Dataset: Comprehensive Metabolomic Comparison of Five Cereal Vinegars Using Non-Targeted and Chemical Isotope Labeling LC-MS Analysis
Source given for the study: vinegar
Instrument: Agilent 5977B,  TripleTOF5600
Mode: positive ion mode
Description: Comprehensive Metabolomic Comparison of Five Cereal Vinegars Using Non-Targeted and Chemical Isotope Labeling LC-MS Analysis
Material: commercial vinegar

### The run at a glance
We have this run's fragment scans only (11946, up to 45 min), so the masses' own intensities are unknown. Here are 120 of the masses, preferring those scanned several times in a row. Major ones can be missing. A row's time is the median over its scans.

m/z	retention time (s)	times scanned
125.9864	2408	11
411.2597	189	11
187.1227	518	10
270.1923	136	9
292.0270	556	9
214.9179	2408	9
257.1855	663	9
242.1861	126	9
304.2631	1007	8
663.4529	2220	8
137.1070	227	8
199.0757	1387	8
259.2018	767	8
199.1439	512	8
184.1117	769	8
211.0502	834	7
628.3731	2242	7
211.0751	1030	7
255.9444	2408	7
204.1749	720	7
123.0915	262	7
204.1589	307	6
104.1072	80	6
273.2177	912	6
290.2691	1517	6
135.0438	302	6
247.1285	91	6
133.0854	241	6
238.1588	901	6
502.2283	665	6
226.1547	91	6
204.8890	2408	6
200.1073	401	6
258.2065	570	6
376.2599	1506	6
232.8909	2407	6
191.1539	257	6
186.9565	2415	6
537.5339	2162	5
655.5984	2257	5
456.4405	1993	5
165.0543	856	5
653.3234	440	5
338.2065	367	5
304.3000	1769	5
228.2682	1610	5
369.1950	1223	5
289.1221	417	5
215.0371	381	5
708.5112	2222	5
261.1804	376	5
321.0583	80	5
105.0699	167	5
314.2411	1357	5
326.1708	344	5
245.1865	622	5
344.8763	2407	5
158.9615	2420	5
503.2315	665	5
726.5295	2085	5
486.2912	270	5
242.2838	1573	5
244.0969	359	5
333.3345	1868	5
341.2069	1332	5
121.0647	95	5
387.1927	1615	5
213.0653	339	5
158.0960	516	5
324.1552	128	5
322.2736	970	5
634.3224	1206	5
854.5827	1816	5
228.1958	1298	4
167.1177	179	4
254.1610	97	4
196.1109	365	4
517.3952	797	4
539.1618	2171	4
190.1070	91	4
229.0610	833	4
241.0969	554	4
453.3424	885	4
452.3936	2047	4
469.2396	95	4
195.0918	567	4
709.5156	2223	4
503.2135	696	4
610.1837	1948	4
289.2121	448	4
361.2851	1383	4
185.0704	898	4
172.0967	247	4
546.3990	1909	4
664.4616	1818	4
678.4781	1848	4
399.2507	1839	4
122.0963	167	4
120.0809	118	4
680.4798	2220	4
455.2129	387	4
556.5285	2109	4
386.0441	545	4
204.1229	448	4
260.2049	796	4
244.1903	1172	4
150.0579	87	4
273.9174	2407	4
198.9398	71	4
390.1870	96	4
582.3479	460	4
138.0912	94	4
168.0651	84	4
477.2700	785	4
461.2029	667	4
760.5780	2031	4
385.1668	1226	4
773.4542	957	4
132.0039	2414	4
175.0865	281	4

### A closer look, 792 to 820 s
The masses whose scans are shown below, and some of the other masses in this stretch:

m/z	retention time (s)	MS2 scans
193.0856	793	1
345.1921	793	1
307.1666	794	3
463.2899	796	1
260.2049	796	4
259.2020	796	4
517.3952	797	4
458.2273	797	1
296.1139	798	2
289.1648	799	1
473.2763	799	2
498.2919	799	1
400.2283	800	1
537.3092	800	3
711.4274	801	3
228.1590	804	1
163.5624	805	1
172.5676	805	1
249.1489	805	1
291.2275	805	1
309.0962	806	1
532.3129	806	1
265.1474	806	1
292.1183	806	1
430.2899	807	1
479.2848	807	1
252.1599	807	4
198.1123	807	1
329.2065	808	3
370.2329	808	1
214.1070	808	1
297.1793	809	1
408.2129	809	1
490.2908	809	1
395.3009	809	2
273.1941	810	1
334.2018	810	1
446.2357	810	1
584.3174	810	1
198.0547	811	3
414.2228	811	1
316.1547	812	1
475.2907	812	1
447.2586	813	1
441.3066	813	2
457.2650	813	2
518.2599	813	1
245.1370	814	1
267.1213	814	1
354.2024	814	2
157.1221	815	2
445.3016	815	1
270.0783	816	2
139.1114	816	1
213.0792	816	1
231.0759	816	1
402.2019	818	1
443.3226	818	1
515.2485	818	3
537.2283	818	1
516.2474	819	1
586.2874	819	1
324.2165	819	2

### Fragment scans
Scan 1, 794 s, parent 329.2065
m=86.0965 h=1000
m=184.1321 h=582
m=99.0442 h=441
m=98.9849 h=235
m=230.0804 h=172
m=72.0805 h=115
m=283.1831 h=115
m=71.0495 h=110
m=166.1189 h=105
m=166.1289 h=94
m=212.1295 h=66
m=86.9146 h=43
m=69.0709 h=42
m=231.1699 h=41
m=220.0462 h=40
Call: Ion C16H29N2O5+, likely [M+H]+ of C16H28N2O5; structure open. (p = 0.88).
Fragment ions:
  69.0709: C5H9+
  71.0495: C4H7O+
  72.0805: C4H10N+
  86.0965: C5H12N+
  99.0442: C5H7O2+
  212.1295: C11H18NO3+
  231.1699: C11H23N2O3+ (loss of C5H6O2)

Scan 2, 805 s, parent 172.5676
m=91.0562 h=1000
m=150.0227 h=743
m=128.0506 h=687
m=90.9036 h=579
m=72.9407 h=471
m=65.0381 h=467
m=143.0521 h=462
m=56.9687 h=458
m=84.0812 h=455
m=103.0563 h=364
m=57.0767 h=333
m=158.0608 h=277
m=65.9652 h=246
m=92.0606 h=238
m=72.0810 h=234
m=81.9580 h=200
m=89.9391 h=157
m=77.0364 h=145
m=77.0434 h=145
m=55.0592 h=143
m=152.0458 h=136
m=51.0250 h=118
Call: No confident formula. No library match.

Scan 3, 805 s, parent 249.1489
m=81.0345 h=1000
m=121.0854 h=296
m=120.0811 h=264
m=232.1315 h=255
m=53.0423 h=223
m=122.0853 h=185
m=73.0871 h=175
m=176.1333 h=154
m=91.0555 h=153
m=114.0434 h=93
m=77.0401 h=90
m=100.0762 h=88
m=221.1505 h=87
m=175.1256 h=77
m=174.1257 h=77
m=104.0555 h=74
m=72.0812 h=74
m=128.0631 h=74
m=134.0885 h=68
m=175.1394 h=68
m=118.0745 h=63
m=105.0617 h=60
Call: Candidate ion formulas, none certain: C15H21O3+, score 0.54. Assuming C15H21O3+: peaks explained: 121.0854 C5H13O3+, 91.0555 C7H7+, 81.0345 C5H5O+. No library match.

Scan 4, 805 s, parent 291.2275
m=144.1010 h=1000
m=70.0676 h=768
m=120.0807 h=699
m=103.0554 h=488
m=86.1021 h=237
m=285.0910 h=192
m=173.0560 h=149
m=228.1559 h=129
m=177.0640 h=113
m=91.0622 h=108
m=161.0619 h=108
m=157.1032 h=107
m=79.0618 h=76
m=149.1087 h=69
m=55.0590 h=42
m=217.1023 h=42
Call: No confident formula. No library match.

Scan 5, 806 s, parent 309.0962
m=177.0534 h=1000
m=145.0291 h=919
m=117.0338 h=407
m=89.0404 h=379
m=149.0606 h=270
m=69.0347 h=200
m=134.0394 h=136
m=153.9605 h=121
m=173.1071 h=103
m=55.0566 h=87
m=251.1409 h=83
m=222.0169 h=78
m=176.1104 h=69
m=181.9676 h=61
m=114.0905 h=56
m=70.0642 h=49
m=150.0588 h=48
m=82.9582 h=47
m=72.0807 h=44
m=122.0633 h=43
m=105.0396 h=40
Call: Composition C15H17O7+; not identified further. Possibly formed in the source. (p = 0.90).
Fragment ions:
  69.0347: C4H5O+
  117.0338: C8H5O+
  145.0291: C9H5O2+
  149.0606: C9H9O2+

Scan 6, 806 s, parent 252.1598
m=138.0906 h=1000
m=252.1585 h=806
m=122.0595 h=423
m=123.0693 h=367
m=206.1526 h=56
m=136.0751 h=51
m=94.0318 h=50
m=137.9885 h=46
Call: Ion C14H22NO3+, likely [M+H]+ of C14H21NO3; structure open. (p = 0.92).
Fragment ions:
  122.0595: C7H8NO+
  123.0693: C7H9NO+•
  136.0751: C8H10NO+
  138.0906: C8H12NO+
  252.1585: C14H22NO3+ precursor

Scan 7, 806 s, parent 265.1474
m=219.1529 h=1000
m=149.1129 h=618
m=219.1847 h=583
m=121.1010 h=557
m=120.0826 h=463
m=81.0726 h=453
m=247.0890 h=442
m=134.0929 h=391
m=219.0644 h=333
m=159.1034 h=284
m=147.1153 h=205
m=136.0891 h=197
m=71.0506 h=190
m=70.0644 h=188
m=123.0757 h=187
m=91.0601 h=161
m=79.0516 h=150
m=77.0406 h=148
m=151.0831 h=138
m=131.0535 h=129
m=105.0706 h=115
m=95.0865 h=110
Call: Fragments with one fitting formula: 121.1010 C9H13+, 105.0706 C8H9+, 95.0865 C7H11+, 70.0644 C4H8N+. Often a marker: 70.0644 (proline immonium); isomers are possible. No confident formula. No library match.

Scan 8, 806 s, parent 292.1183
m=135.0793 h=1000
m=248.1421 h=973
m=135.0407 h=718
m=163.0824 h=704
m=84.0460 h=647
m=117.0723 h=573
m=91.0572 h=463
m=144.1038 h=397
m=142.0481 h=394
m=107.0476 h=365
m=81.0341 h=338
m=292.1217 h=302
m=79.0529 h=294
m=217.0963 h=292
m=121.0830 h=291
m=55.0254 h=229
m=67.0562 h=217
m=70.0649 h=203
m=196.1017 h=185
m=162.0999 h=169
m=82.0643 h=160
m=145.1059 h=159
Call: Fragments with one fitting formula: 70.0649 C4H8N+. Often a marker: 70.0649 (proline immonium); isomers are possible. No confident formula. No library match.

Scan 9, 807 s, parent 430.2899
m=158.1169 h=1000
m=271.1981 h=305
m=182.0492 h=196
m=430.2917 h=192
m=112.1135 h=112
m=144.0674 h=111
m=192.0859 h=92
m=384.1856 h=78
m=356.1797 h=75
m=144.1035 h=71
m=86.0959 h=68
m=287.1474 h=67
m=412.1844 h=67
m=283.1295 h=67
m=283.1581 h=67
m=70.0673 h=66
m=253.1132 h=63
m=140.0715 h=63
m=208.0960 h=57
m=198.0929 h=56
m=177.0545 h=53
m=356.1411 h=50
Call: Fragments with one fitting formula: 140.0715 C7H10NO2+, 86.0959 C5H12N+. No confident formula. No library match.

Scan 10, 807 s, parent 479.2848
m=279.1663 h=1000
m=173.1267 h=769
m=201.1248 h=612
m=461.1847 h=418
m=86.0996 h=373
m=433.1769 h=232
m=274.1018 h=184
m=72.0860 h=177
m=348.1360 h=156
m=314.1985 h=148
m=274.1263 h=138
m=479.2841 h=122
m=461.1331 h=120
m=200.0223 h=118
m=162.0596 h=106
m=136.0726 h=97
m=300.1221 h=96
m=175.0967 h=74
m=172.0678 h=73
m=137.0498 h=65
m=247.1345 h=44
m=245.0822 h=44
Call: Composition C24H39N4O6+; not identified further. This scan alone may not settle the call.

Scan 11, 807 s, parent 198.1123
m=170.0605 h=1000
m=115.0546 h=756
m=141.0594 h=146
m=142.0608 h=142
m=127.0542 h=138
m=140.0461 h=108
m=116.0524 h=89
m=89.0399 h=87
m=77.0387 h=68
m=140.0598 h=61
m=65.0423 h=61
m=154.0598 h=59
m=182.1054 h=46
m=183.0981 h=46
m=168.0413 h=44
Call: Fragments with one fitting formula: 142.0608 C5H8N3O2+, 77.0387 C6H5+. No confident formula. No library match.

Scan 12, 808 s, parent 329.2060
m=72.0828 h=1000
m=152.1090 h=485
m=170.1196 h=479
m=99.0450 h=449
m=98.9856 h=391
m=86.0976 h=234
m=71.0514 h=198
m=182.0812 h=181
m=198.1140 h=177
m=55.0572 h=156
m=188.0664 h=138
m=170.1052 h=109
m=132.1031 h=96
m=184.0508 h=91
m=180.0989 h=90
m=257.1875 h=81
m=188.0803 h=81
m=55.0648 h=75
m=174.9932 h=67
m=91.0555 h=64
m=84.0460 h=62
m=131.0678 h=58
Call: Ion C16H29N2O5+, likely [M+H]+ of C16H28N2O5; structure open. Much of the strong signal is not assigned to this ion.

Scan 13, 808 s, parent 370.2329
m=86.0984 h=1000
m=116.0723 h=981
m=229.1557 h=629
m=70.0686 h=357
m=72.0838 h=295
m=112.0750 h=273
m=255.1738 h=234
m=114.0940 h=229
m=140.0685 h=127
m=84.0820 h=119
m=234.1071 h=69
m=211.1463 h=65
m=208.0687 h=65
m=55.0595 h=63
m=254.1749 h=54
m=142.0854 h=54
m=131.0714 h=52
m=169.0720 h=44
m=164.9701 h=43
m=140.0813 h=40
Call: Composition C18H32N3O5+; not identified further. This ion alone may not settle the call. Much of the strong signal is not assigned to this ion.

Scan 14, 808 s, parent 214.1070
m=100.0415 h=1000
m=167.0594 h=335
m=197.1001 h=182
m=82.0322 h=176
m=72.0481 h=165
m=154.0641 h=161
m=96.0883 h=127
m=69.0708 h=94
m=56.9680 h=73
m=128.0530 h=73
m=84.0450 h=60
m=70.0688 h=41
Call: Composition C10H16NO4+; not identified further. Much of the strong signal is not assigned to this ion.

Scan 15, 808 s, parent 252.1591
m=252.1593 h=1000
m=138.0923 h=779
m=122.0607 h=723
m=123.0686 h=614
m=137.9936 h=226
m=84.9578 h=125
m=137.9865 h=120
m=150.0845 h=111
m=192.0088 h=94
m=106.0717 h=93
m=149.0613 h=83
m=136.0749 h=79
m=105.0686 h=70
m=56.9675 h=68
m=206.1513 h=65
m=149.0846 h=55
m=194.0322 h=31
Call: Candidate ion formulas, none certain: C14H22NO3+, score 0.82. The first would be C14H21NO3 as [M+H]+. Assuming C14H22NO3+: peaks explained: 138.0923 C8H12NO+, 136.0749 C8H10NO+, 122.0607 C7H8NO+. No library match.

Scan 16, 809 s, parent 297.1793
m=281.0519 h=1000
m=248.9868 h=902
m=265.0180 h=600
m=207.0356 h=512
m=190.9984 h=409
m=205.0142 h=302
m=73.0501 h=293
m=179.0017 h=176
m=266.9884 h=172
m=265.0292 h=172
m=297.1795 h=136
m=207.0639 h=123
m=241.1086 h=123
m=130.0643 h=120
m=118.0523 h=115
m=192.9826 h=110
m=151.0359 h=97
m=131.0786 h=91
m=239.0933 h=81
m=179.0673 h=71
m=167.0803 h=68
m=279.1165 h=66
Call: Reads as siloxane background ion. (p = 0.95)

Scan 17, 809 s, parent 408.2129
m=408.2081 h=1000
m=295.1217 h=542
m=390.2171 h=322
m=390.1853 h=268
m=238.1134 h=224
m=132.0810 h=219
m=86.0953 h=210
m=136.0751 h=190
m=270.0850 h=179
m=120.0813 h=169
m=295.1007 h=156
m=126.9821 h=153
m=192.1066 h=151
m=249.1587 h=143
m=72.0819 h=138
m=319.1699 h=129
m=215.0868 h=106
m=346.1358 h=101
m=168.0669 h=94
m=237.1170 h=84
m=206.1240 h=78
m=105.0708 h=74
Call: Fragments with one fitting formula: 132.0810 C9H10N+, 120.0813 C8H10N+, 105.0708 C8H9+, 72.0819 C4H10N+. Often a marker: 120.0813 (phenylalanine immonium); isomers are possible. No confident formula. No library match.

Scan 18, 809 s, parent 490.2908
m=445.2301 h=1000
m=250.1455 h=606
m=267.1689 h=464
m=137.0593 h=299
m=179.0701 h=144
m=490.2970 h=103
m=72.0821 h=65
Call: Best ion formula, uncertain: C26H40N3O6+. (p = 0.55).
Fragment ions:
  72.0821: C4H10N+
  137.0593: C8H9O2+
  179.0701: C10H11O3+
  250.1455: C14H20NO3+
  490.2970: C26H40N3O6+ precursor

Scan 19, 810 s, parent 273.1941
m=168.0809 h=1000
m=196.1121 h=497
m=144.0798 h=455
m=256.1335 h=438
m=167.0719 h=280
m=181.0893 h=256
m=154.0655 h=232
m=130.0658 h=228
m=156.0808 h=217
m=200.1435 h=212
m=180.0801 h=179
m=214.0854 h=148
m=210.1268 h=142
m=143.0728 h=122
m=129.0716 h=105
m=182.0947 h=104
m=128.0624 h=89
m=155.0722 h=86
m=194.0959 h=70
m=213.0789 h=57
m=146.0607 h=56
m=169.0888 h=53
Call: Ion C17H25N2O+, likely [M+H]+ of C17H24N2O; structure open. Much of the strong signal is not assigned to this ion.

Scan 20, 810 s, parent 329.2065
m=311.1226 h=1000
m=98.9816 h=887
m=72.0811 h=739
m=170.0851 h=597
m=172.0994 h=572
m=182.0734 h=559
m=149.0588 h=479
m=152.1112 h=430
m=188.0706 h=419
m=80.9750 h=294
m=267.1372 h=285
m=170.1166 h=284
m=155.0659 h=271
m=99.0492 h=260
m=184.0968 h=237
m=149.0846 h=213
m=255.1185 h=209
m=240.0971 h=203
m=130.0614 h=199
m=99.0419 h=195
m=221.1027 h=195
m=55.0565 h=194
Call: Composition C16H29N2O5+; not identified further. This scan alone may not settle the call.

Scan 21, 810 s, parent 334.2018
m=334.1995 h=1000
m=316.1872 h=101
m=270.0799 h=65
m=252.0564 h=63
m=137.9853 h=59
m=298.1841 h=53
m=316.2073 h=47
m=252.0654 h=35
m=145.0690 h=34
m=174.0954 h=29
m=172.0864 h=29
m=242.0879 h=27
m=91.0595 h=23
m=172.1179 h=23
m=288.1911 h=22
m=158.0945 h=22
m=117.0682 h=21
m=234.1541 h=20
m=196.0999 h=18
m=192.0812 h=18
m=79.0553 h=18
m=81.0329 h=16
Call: Best ion formula, uncertain: C19H28NO4+.

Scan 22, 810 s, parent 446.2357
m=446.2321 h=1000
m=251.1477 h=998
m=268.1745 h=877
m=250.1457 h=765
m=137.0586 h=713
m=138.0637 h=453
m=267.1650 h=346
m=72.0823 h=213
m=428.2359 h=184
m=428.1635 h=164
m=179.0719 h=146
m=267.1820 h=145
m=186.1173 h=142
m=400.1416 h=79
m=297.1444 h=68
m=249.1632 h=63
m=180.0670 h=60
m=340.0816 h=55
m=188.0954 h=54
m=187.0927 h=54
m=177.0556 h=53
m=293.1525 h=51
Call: Composition C24H33N2O6+; not identified further. What was isolated is the M+1 isotope of that ion.

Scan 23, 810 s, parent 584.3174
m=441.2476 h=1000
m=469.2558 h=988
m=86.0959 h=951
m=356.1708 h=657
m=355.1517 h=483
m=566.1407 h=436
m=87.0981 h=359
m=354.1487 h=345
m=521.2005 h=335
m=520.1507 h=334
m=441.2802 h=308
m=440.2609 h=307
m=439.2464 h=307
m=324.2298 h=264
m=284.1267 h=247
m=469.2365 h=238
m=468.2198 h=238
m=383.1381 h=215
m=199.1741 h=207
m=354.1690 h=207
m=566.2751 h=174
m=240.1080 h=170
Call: Fragments with one fitting formula: 86.0959 C5H12N+. Often a marker: 86.0959 (leucine or isoleucine immonium); isomers are possible. No confident formula. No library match.

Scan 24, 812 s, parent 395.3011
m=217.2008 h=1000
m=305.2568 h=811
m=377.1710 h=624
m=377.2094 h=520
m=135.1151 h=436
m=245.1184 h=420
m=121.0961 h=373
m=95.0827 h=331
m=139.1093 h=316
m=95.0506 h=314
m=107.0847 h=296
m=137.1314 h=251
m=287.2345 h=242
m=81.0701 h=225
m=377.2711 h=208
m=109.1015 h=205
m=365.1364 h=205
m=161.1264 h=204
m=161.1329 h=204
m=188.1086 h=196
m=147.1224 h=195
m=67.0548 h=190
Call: Fragments with one fitting formula: 161.1329 C12H17+, 109.1015 C8H13+, 81.0701 C6H9+, 67.0548 C5H7+. No confident formula. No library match.

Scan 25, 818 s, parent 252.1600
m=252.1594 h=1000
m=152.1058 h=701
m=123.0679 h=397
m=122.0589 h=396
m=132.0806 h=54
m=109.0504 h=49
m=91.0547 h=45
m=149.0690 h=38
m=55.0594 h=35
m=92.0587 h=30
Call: Fragments with one fitting formula: 132.0806 C9H10N+, 91.0547 C7H7+. No confident formula. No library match.

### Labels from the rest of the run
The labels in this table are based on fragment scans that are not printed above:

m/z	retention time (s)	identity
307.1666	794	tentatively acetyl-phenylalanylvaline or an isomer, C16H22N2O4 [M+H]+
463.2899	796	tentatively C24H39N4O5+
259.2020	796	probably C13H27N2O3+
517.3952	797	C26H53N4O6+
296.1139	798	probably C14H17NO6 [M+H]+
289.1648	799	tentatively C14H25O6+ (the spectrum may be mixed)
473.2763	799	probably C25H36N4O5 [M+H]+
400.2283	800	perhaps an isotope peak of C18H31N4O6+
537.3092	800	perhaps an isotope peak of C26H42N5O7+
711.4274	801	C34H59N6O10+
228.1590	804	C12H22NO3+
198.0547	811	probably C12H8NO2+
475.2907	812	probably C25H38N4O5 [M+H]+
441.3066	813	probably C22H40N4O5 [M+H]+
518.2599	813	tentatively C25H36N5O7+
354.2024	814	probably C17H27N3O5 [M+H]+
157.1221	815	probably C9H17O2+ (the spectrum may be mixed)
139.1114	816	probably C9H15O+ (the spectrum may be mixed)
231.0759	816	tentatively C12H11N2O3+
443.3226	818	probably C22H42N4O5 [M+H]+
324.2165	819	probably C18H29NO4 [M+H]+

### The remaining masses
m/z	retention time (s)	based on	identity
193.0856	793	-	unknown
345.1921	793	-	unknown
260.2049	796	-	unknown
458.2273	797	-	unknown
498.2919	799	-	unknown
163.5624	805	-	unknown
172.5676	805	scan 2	unknown
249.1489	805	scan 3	unknown
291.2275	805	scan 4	unknown
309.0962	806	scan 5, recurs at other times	probably C15H17O7+ (perhaps background, or a peak's tail)
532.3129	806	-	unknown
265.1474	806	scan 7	unknown
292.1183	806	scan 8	unknown
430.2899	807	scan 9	unknown
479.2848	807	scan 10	probably C24H39N4O6+
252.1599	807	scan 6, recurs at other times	probably C14H21NO3 [M+H]+ (perhaps background, or a peak's tail)
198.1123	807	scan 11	unknown
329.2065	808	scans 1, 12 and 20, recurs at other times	probably C16H28N2O5 [M+H]+ (perhaps background, or a peak's tail)
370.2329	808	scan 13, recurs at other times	probably C18H32N3O5+ (the spectrum may be mixed) (perhaps background, or a peak's tail)
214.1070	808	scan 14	probably C10H16NO4+ (the spectrum may be mixed)
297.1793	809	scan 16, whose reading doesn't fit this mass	unknown
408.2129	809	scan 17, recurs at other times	unknown (perhaps background, or a peak's tail)
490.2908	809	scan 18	tentatively C26H40N3O6+
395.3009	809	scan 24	unknown
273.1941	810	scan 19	probably C17H24N2O [M+H]+ (the spectrum may be mixed)
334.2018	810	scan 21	tentatively C19H28NO4+
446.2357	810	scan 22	perhaps an isotope peak of C24H33N2O6+
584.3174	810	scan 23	unknown
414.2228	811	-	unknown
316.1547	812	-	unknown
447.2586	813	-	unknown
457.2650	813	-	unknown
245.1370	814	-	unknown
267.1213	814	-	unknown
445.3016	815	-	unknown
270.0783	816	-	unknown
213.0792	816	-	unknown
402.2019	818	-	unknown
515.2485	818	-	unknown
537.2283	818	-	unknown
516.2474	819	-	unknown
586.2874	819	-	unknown